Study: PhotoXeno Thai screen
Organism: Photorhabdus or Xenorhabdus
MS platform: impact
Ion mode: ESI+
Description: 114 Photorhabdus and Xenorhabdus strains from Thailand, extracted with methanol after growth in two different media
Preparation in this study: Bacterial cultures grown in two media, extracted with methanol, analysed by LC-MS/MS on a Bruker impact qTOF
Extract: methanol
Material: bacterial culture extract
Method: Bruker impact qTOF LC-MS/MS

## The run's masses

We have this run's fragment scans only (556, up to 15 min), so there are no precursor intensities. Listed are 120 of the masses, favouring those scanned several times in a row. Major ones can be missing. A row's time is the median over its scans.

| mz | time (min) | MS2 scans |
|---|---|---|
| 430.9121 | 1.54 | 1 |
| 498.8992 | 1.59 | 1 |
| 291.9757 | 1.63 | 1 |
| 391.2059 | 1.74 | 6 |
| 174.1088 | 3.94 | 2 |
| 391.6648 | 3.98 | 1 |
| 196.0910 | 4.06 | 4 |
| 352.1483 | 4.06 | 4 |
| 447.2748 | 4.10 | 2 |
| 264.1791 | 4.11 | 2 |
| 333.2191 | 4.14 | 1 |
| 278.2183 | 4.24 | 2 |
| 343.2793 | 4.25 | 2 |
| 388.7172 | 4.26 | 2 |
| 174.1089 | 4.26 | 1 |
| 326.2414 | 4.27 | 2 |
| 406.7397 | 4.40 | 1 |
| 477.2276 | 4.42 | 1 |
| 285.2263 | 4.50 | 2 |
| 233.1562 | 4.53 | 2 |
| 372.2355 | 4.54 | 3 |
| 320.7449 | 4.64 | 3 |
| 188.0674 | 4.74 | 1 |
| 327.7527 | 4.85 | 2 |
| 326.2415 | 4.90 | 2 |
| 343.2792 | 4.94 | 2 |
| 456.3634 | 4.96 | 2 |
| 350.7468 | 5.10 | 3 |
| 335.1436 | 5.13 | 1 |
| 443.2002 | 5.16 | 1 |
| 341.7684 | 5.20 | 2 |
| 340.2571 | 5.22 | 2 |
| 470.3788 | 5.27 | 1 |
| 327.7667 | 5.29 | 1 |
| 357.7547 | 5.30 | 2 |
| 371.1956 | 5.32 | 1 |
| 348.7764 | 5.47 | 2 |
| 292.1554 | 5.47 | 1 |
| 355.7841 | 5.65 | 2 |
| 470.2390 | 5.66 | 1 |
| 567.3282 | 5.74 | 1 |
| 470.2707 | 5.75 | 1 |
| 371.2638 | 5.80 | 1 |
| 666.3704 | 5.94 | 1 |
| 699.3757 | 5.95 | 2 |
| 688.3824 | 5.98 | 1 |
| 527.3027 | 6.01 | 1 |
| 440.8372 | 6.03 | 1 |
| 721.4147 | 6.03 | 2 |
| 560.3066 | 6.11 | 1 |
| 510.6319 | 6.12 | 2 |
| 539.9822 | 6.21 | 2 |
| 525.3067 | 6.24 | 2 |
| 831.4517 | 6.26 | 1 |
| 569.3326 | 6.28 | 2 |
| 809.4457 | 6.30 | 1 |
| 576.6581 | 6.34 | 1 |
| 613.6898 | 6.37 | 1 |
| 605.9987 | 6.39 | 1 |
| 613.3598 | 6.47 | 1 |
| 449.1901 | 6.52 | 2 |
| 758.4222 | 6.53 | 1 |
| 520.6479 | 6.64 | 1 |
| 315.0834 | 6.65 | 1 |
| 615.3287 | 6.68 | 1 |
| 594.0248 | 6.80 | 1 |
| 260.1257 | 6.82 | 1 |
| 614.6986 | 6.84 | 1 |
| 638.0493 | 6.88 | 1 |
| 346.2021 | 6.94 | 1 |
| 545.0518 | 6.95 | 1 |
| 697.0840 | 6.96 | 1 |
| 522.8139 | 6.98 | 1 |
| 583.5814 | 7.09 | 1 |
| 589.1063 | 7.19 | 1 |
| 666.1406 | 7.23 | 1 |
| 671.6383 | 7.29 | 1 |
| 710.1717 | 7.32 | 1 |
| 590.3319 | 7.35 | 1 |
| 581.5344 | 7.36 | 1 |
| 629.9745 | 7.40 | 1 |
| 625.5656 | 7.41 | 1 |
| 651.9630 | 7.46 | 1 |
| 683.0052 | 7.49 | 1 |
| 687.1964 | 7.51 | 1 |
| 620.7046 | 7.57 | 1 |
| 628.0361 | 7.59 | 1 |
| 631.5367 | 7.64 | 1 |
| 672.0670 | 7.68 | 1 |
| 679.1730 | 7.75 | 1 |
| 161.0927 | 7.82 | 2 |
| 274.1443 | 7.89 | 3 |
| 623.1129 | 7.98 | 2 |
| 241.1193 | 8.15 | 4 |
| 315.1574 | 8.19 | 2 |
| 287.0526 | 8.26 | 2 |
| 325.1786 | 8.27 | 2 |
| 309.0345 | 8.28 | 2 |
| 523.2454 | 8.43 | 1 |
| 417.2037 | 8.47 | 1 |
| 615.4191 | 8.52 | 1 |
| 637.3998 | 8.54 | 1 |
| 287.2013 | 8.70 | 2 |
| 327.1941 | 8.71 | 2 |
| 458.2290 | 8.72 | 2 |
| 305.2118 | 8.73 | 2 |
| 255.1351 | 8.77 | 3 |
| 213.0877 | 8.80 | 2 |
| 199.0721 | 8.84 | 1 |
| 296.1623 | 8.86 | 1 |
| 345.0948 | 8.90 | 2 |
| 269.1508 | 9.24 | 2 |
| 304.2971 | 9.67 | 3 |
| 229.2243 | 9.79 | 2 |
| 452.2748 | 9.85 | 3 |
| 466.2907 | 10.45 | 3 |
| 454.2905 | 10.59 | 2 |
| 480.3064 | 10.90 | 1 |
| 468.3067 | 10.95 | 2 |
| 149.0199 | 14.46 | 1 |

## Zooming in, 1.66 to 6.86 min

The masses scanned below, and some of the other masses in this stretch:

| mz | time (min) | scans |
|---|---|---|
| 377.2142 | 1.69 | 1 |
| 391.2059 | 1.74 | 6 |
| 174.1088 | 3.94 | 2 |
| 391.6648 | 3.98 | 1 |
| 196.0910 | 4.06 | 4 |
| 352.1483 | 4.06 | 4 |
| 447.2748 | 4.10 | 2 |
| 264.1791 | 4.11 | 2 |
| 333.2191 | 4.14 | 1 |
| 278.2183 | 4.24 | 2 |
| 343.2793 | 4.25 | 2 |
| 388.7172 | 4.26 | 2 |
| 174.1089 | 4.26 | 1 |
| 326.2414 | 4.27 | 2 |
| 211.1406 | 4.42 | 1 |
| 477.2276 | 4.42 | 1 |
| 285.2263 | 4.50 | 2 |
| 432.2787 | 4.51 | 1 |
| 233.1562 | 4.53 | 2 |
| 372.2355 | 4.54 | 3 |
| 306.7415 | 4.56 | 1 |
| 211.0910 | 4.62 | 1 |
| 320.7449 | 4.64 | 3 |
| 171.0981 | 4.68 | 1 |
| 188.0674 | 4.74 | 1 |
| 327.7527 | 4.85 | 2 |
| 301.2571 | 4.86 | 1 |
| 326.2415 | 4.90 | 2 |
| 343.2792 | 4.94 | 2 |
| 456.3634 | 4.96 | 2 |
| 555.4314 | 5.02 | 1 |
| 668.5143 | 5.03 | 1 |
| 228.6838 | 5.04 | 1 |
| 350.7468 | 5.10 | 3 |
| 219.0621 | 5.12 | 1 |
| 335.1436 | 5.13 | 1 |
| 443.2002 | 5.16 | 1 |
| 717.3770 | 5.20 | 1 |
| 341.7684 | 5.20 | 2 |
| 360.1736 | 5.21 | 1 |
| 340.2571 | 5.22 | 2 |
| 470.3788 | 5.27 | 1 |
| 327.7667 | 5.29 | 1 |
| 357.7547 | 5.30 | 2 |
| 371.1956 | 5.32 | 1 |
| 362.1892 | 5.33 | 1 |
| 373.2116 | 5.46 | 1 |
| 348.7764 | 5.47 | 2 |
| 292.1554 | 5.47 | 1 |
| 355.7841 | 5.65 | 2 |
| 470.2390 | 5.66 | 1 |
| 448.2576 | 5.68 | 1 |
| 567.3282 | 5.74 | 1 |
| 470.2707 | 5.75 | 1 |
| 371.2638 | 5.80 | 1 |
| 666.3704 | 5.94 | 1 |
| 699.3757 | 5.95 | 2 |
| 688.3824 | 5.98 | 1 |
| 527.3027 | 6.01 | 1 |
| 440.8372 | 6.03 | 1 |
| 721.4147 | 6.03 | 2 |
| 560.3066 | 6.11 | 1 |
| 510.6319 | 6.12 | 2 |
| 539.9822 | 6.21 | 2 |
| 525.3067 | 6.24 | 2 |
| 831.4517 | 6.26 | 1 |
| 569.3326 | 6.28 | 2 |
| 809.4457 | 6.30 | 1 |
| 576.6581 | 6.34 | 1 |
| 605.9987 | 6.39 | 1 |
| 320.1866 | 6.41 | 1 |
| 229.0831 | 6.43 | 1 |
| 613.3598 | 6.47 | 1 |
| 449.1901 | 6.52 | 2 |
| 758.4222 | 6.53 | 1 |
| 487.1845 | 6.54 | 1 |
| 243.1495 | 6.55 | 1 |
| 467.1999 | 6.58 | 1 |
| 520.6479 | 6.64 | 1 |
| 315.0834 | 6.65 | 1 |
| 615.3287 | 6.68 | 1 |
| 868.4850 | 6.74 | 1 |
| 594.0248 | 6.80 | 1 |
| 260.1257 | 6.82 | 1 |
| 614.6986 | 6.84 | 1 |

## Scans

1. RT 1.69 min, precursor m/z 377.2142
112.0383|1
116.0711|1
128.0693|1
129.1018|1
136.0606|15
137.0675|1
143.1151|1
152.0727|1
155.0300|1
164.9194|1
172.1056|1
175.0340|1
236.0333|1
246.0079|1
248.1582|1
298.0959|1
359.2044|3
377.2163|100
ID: Mass differences fit H2O to 359.2044.

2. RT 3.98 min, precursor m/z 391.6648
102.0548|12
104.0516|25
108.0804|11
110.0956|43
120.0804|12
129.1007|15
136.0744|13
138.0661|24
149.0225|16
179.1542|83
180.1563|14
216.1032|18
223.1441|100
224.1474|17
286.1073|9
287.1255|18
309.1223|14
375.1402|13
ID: Fragments with one fitting formula: 102.0548 C4H8NO2+.

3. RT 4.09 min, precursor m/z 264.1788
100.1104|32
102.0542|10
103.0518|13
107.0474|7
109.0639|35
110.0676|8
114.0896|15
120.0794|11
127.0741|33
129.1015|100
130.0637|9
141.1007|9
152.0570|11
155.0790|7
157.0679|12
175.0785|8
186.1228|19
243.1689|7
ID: Fragments with one fitting formula: 102.0542 C4H8NO2+, 100.1104 C6H14N+.

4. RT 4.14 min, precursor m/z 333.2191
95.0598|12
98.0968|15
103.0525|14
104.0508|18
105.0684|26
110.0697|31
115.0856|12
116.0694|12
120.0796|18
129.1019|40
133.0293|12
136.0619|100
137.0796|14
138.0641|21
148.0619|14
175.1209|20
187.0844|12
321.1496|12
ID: Fragments with one fitting formula: 116.0694 C5H10NO2+, 115.0856 C5H11N2O+, 98.0968 C6H12N+.

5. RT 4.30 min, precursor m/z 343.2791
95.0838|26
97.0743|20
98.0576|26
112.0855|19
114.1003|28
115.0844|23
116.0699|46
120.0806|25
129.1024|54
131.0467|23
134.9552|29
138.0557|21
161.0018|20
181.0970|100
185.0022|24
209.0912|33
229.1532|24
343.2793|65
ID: Ranked ion formulas (unconfirmed): C16H35N6O2+ 0.30. Fragments with one fitting formula: 116.0699 C5H10NO2+, 115.0844 C5H11N2O+, 114.1003 C5H12N3+.

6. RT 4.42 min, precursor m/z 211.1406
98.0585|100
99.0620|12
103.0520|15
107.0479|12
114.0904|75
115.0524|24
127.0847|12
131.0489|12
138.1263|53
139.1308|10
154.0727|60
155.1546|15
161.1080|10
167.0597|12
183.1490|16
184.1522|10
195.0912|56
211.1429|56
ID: [M+H]+ of C11H18N2O2; a weak lead is Cyclo(proline-leucine), CC(C)CC1NC(=O)C2CCCN2C1=O or something close to it.
Peak assignments: 98.0585: C5H8NO+; 103.0520: C8H7+; 107.0479: C7H7O+; 114.0904: C6H12NO+ (loss of C5H7NO); 115.0524: C9H7+; 127.0847: C6H11N2O+ (loss of C5H8O); 138.1263: C9H16N+ (loss of C2H3NO2); 155.1546: C9H19N2+ (loss of C2O2); 161.1080: C10H13N2+; 183.1490: C10H19N2O+ (loss of CO); 211.1429: precursor
Possible structures for C11H18N2O2 [M+H]+ (probability): Cyclo(proline-leucine), CC(C)CC1NC(=O)C2CCCN2C1=O: 18%; none of these: 82%

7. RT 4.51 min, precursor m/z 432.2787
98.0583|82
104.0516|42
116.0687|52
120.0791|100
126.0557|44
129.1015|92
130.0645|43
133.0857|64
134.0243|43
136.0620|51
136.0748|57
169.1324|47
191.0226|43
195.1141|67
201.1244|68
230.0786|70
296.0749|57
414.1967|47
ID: Best ion formula, uncertain: C18H42NO10+. This scan alone may not settle the call.

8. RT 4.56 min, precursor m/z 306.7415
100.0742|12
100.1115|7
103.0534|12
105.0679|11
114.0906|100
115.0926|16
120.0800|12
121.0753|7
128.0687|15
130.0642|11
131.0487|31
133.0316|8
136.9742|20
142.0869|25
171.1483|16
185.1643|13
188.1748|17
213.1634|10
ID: Fragments with one fitting formula: 100.1115 C6H14N+.

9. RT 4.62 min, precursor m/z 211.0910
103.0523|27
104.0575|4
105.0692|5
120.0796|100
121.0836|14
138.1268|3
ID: Ranked ion formulas (unconfirmed): C10H15N2OS+ 0.10.

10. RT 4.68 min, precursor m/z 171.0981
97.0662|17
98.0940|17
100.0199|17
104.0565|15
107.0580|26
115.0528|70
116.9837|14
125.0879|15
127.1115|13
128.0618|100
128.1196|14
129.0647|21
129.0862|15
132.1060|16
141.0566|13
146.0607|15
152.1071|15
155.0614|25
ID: Fragments with one fitting formula: 98.0940 C6H12N+.

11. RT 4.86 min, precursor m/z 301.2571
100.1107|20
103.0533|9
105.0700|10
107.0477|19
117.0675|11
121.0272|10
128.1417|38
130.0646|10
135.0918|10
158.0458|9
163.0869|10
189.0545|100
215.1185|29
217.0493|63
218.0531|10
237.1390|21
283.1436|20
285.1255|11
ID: Fragments with one fitting formula: 128.1417 C8H18N+, 100.1107 C6H14N+.

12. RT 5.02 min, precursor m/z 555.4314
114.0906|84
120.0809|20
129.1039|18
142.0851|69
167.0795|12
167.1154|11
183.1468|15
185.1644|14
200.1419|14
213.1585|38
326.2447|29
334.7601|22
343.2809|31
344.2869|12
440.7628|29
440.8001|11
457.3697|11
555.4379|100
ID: Ranked ion formulas (unconfirmed): C31H59N2O6+ 0.13.

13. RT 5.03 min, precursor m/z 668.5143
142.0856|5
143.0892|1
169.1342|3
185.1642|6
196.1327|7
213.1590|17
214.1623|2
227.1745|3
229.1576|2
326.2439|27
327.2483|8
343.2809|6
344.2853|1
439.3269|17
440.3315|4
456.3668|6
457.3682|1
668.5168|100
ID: The ion is C33H66N9O5+. Likely class: Carboxylic acids and derivatives.
Peak assignments: 142.0856: C7H12NO2+; 169.1342: C9H17N2O+; 185.1642: C10H21N2O+; 196.1327: C11H18NO2+; 213.1590: C11H21N2O2+; 227.1745: C12H23N2O2+; 229.1576: C16H21O+; 439.3269: C23H43N4O4+; 668.5168: precursor

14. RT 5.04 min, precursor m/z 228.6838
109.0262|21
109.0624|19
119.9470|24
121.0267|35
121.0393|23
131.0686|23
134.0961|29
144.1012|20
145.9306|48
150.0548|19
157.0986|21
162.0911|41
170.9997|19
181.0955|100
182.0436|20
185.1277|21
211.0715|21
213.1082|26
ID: Unknown.

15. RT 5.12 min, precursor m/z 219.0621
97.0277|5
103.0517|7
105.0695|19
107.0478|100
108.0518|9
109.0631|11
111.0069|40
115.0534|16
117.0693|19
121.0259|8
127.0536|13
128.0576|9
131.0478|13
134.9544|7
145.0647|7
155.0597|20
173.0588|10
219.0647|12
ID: Likely formula C12H10O4 ([M+H]+, ion C12H11O4+). This scan alone may not settle the call.
Peak assignments: 97.0277: C5H5O2+; 105.0695: C8H9+; 107.0478: C7H7O+; 111.0069: C5H3O3+; 115.0534: C9H7+; 117.0693: C9H9+; 121.0259: C7H5O2+ (loss of C5H6O2); 127.0536: C10H7+ (loss of C2H4O4); 131.0478: C9H7O+ (loss of C3H4O3); 145.0647: C10H9O+ (loss of C2H2O3); 173.0588: C11H9O2+ (loss of CH2O2); 219.0647: precursor
Possible structures for C12H10O4 [M+H]+ (probability): 4-hydroxy-6-[(4-hydroxyphenyl)methyl]pyran-2-one, O=c1cc(O)cc(Cc2ccc(O)cc2)o1: 17%; O=c1cc(O)cc(Cc2cccc(O)c2)o1 (in silico): 10%; none of these: 73%

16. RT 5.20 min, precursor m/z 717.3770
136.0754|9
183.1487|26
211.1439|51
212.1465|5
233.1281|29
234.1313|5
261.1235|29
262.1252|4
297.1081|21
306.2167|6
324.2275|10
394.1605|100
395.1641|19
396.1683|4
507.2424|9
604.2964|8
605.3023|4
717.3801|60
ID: Likely formula C35H52N6O10 ([M+H]+, ion C35H53N6O10+).
Peak assignments: 136.0754: C8H10NO+; 183.1487: C10H19N2O+; 211.1439: C11H19N2O2+; 233.1281: C13H17N2O2+; 717.3801: precursor

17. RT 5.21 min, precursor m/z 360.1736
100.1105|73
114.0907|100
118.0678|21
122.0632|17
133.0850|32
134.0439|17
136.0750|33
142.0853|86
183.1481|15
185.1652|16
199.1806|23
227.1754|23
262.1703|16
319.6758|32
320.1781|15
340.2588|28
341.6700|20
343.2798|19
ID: Fragments with one fitting formula: 100.1105 C6H14N+.

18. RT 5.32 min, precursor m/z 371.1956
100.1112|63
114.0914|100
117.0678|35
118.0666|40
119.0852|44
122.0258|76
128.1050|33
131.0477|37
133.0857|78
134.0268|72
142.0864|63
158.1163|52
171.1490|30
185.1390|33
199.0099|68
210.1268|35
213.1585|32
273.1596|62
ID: Fragments with one fitting formula: 100.1112 C6H14N+.

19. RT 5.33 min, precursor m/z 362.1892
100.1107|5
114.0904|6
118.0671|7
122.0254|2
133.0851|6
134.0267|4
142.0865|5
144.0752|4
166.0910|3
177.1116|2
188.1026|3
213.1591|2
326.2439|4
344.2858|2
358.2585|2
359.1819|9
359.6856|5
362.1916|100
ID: Fragments with one fitting formula: 100.1107 C6H14N+.

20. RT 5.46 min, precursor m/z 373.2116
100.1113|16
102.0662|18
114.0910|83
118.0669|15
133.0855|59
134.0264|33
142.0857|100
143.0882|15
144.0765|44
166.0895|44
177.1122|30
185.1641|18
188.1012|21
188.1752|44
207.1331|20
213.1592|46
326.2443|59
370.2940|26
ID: Ranked ion formulas (unconfirmed): C18H33N2O4S+ 0.10. Fragments with one fitting formula: 100.1113 C6H14N+.

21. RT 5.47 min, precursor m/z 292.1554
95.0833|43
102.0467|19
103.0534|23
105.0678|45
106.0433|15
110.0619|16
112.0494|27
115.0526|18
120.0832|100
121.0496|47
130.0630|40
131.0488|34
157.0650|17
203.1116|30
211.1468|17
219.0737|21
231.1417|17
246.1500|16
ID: Best ion formula, uncertain: C13H26NO4S+. This scan alone may not settle the call.
Peak assignments: 95.0833: C7H11+; 103.0534: C8H7+; 105.0678: C8H9+; 115.0526: C9H7+; 120.0832: C5H14NS+; 121.0496: C4H9O4+; 130.0630: C9H8N+; 131.0488: C9H7O+; 157.0650: C11H9O+; 231.1417: C12H23O2S+ (loss of CH3NO2); 246.1500: C12H24NO2S+ (loss of CH2O2)
Possible structures for C13H25NO4S [M+H]+ (probability): NC(CCSCCCCCCCCC(=O)O)C(=O)O (in silico): 10%; none of these: 90%

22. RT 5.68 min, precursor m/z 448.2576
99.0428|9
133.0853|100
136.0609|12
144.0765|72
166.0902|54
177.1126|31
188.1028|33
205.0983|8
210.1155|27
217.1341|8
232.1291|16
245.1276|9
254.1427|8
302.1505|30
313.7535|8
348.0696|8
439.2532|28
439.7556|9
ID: Ranked ion formulas (unconfirmed): C25H39NO4P+ 0.32.

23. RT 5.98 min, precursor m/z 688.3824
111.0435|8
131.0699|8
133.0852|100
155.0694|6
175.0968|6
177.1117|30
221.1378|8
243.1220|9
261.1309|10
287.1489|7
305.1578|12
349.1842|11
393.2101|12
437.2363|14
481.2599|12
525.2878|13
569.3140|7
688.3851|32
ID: Ranked ion formulas (unconfirmed): C34H58NO13+ 0.11; C41H54NO8+ 0.11.

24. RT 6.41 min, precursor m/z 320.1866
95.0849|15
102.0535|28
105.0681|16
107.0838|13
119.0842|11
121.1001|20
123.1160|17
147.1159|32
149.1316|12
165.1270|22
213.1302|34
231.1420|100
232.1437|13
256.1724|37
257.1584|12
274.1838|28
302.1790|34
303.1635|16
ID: Likely formula C15H29NO4S ([M+H]+, ion C15H30NO4S+).
Peak assignments: 95.0849: C7H11+; 102.0535: C4H8NO2+; 105.0681: C8H9+; 107.0838: C8H11+; 119.0842: C9H11+; 121.1001: C9H13+; 123.1160: C9H15+; 147.1159: C11H15+; 149.1316: C11H17+; 165.1270: C11H17O+; 213.1302: C12H21OS+; 231.1420: C12H23O2S+ (loss of C3H7NO2); 256.1724: C14H26NOS+ (loss of CH2O2 + H2O); 257.1584: C14H25O2S+ (loss of CH5NO2); 274.1838: C14H28NO2S+ (loss of CH2O2); 302.1790: C15H28NO3S+ (loss of H2O); 303.1635: C15H27O4S+ (loss of NH3)
Possible structures for C15H29NO4S [M+H]+ (probability): NC(CCSCCCCCCCCCCC(=O)O)C(=O)O (in silico): 11%; NC(CSCCCCCCCCCCCC(=O)O)C(=O)O (in silico): 4%; none of these: 85%

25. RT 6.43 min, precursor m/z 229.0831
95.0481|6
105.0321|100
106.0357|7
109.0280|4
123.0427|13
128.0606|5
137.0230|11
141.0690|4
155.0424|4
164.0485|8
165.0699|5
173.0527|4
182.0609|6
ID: The ion is C14H13O3+.
Peak assignments: 95.0481: C6H7O+; 105.0321: C7H5O+; 109.0280: C6H5O2+; 123.0427: C7H7O2+; 137.0230: C7H5O3+ (loss of C7H8); 165.0699: C13H9+ (loss of CH2O2 + H2O)

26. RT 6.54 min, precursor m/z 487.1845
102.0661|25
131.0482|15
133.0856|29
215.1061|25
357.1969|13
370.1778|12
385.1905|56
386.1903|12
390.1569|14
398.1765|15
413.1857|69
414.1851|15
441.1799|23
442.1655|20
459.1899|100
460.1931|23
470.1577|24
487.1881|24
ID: Reads as metal adduct ion.

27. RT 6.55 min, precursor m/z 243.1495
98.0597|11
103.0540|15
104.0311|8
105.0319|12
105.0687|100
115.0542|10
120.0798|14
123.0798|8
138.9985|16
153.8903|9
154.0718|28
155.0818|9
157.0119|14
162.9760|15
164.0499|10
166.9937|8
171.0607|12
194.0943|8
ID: Unassigned.

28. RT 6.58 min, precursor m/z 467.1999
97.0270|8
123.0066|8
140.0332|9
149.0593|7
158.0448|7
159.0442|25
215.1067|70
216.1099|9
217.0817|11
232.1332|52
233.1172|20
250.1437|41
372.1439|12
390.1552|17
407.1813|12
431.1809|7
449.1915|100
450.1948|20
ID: Likely formula C22H30N2O9 ([M+H]+, ion C22H31N2O9+).
Peak assignments: 97.0270: C5H5O2+; 140.0332: C6H6NO3+; 149.0593: C9H9O2+; 158.0448: C6H8NO4+; 159.0442: C10H7O2+; 215.1067: C14H15O2+; 217.0817: C8H13N2O5+; 232.1332: C14H18NO2+; 233.1172: C14H17O3+; 250.1437: C14H20NO3+; 372.1439: C20H22NO6+; 390.1552: C20H24NO7+ (loss of C2H7NO2); 407.1813: C20H27N2O7+ (loss of C2H4O2); 431.1809: C22H27N2O7+ (loss of 2 H2O); 449.1915: C22H29N2O8+ (loss of H2O)

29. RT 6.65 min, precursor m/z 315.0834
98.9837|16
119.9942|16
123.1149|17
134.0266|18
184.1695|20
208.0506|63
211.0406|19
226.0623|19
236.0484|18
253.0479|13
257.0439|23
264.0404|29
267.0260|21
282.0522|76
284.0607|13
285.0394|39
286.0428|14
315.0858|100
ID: Likely formula C17H14O6 ([M+H]+, ion C17H15O6+).
Peak assignments: 253.0479: C15H9O4+ (loss of C2H6O2); 257.0439: C14H9O5+ (loss of C3H6O); 285.0394: C15H9O6+ (loss of C2H6); 315.0858: precursor
Possible structures for C17H14O6 [M+H]+ (probability): 2,8-dihydroxy-1,3-dimethoxy-7-methylanthracene-9,10-dione, COc1cc2c(c(OC)c1O)C(=O)c1c(ccc(C)c1O)C2=O: 14%; Rhynchotechol, COc1c(O)cc2c(c1OC)C(=O)c1c(ccc(C)c1O)C2=O: 6%; COc1cc2c(c(OC)c1O)C(=O)c1ccc(C)c(O)c1C2=O: 5%; none of these: 75%

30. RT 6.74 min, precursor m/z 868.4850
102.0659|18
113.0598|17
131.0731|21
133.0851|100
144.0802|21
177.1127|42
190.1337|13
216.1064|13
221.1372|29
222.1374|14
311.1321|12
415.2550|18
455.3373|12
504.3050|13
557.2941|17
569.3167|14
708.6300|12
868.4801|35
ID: Unassigned.

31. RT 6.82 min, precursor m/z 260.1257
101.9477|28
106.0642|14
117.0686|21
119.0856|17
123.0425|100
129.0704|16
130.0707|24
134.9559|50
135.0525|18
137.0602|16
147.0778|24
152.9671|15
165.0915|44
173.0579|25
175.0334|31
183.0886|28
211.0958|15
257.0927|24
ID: Best ion formula, uncertain: C15H18NO3+.
Peak assignments: 106.0642: C7H8N+; 117.0686: C9H9+; 119.0856: C9H11+; 123.0425: C7H7O2+; 129.0704: C10H9+; 137.0602: C8H9O2+; 147.0778: C10H11O+; 165.0915: C10H13O2+ (loss of C5H5NO); 173.0579: C11H9O2+ (loss of C4H9NO)

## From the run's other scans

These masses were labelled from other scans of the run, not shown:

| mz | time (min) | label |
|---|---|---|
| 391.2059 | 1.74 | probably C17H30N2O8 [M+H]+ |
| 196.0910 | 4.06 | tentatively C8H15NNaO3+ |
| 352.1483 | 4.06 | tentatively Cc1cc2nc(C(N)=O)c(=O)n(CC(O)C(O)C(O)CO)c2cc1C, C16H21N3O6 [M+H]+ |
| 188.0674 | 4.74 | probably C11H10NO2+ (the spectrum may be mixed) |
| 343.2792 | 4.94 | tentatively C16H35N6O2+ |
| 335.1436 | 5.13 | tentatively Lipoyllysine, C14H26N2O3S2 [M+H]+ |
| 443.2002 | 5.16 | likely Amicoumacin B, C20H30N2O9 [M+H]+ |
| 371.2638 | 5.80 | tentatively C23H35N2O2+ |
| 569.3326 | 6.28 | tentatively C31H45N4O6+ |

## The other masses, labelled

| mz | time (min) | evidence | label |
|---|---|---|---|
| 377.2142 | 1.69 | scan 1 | no label |
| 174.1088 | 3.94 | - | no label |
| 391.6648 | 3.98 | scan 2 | no label |
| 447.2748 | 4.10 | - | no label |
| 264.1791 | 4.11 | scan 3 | no label |
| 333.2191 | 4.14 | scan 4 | no label |
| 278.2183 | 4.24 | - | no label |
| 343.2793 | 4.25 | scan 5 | no label |
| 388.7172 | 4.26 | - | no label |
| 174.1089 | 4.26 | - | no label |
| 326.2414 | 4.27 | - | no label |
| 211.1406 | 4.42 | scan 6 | tentatively Cyclo(proline-leucine) or an isomer, C11H18N2O2 [M+H]+ |
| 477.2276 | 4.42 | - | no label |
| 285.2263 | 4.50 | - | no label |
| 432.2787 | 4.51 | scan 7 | tentatively C18H42NO10+ |
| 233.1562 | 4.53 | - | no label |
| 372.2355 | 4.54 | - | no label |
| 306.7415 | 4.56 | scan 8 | no label |
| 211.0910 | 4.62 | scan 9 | no label |
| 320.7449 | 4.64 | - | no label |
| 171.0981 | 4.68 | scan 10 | no label |
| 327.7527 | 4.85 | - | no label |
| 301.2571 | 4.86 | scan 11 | no label |
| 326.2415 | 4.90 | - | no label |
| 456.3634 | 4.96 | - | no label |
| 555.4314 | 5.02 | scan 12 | no label |
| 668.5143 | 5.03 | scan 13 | C33H66N9O5+ |
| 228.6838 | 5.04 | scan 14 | no label |
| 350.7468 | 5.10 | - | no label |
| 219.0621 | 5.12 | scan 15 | probably C12H10O4 [M+H]+ |
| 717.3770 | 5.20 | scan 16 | probably C35H52N6O10 [M+H]+ |
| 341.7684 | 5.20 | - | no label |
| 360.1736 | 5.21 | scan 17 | no label |
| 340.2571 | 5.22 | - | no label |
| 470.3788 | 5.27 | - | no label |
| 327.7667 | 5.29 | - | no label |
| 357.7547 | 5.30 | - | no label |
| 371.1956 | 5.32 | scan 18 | no label |
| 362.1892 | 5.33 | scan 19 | no label |
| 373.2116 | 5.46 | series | likely a PEG-type polymer or detergent, one of a series 44.026 Da apart in neutral mass |
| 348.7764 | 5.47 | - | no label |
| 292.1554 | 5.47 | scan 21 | tentatively C13H26NO4S+ |
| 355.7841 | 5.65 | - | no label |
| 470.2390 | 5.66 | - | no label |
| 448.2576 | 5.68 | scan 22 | no label |
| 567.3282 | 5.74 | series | likely a PEG-type polymer or detergent, one of a series 44.026 Da apart in neutral mass |
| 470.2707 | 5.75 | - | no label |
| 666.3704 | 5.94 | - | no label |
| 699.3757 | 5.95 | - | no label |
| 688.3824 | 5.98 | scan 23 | no label |
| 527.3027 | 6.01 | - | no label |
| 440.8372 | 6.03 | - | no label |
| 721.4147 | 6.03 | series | likely a PEG-type polymer or detergent, one of a series 44.026 Da apart in neutral mass |
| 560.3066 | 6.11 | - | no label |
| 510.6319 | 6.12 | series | likely a PEG-type polymer or detergent, one of a series 44.026 Da apart in neutral mass |
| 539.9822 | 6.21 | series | likely a PEG-type polymer or detergent, one of a series 44.026 Da apart in neutral mass |
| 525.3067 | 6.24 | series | likely a PEG-type polymer or detergent, one of a series 44.026 Da apart in neutral mass |
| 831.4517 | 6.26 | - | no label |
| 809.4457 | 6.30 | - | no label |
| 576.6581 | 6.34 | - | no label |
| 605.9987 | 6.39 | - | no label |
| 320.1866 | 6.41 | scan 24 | probably C15H29NO4S [M+H]+ |
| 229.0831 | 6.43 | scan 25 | C14H13O3+ |
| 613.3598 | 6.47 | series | likely a PEG-type polymer or detergent, one of a series 44.026 Da apart in neutral mass |
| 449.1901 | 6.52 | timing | probably [M+H-H2O]+ of the molecule that gives 467.1999 (C22H30N2O9) |
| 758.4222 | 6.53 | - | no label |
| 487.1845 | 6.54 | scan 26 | probably a metal adduct ion |
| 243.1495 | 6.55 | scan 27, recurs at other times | no label (perhaps background, or a peak's tail) |
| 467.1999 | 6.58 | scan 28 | probably C22H30N2O9 [M+H]+ |
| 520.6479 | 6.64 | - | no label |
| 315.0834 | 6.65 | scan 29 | probably C17H14O6 [M+H]+ |
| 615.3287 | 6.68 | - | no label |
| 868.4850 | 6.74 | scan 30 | no label |
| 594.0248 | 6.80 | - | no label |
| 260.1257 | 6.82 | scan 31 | tentatively C15H18NO3+ |
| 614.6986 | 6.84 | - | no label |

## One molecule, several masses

- At 6.58 min, 2 masses probably come from one molecule, C22H30N2O9: 467.1999 [M+H]+ and 449.1901 [M+H-H2O]+.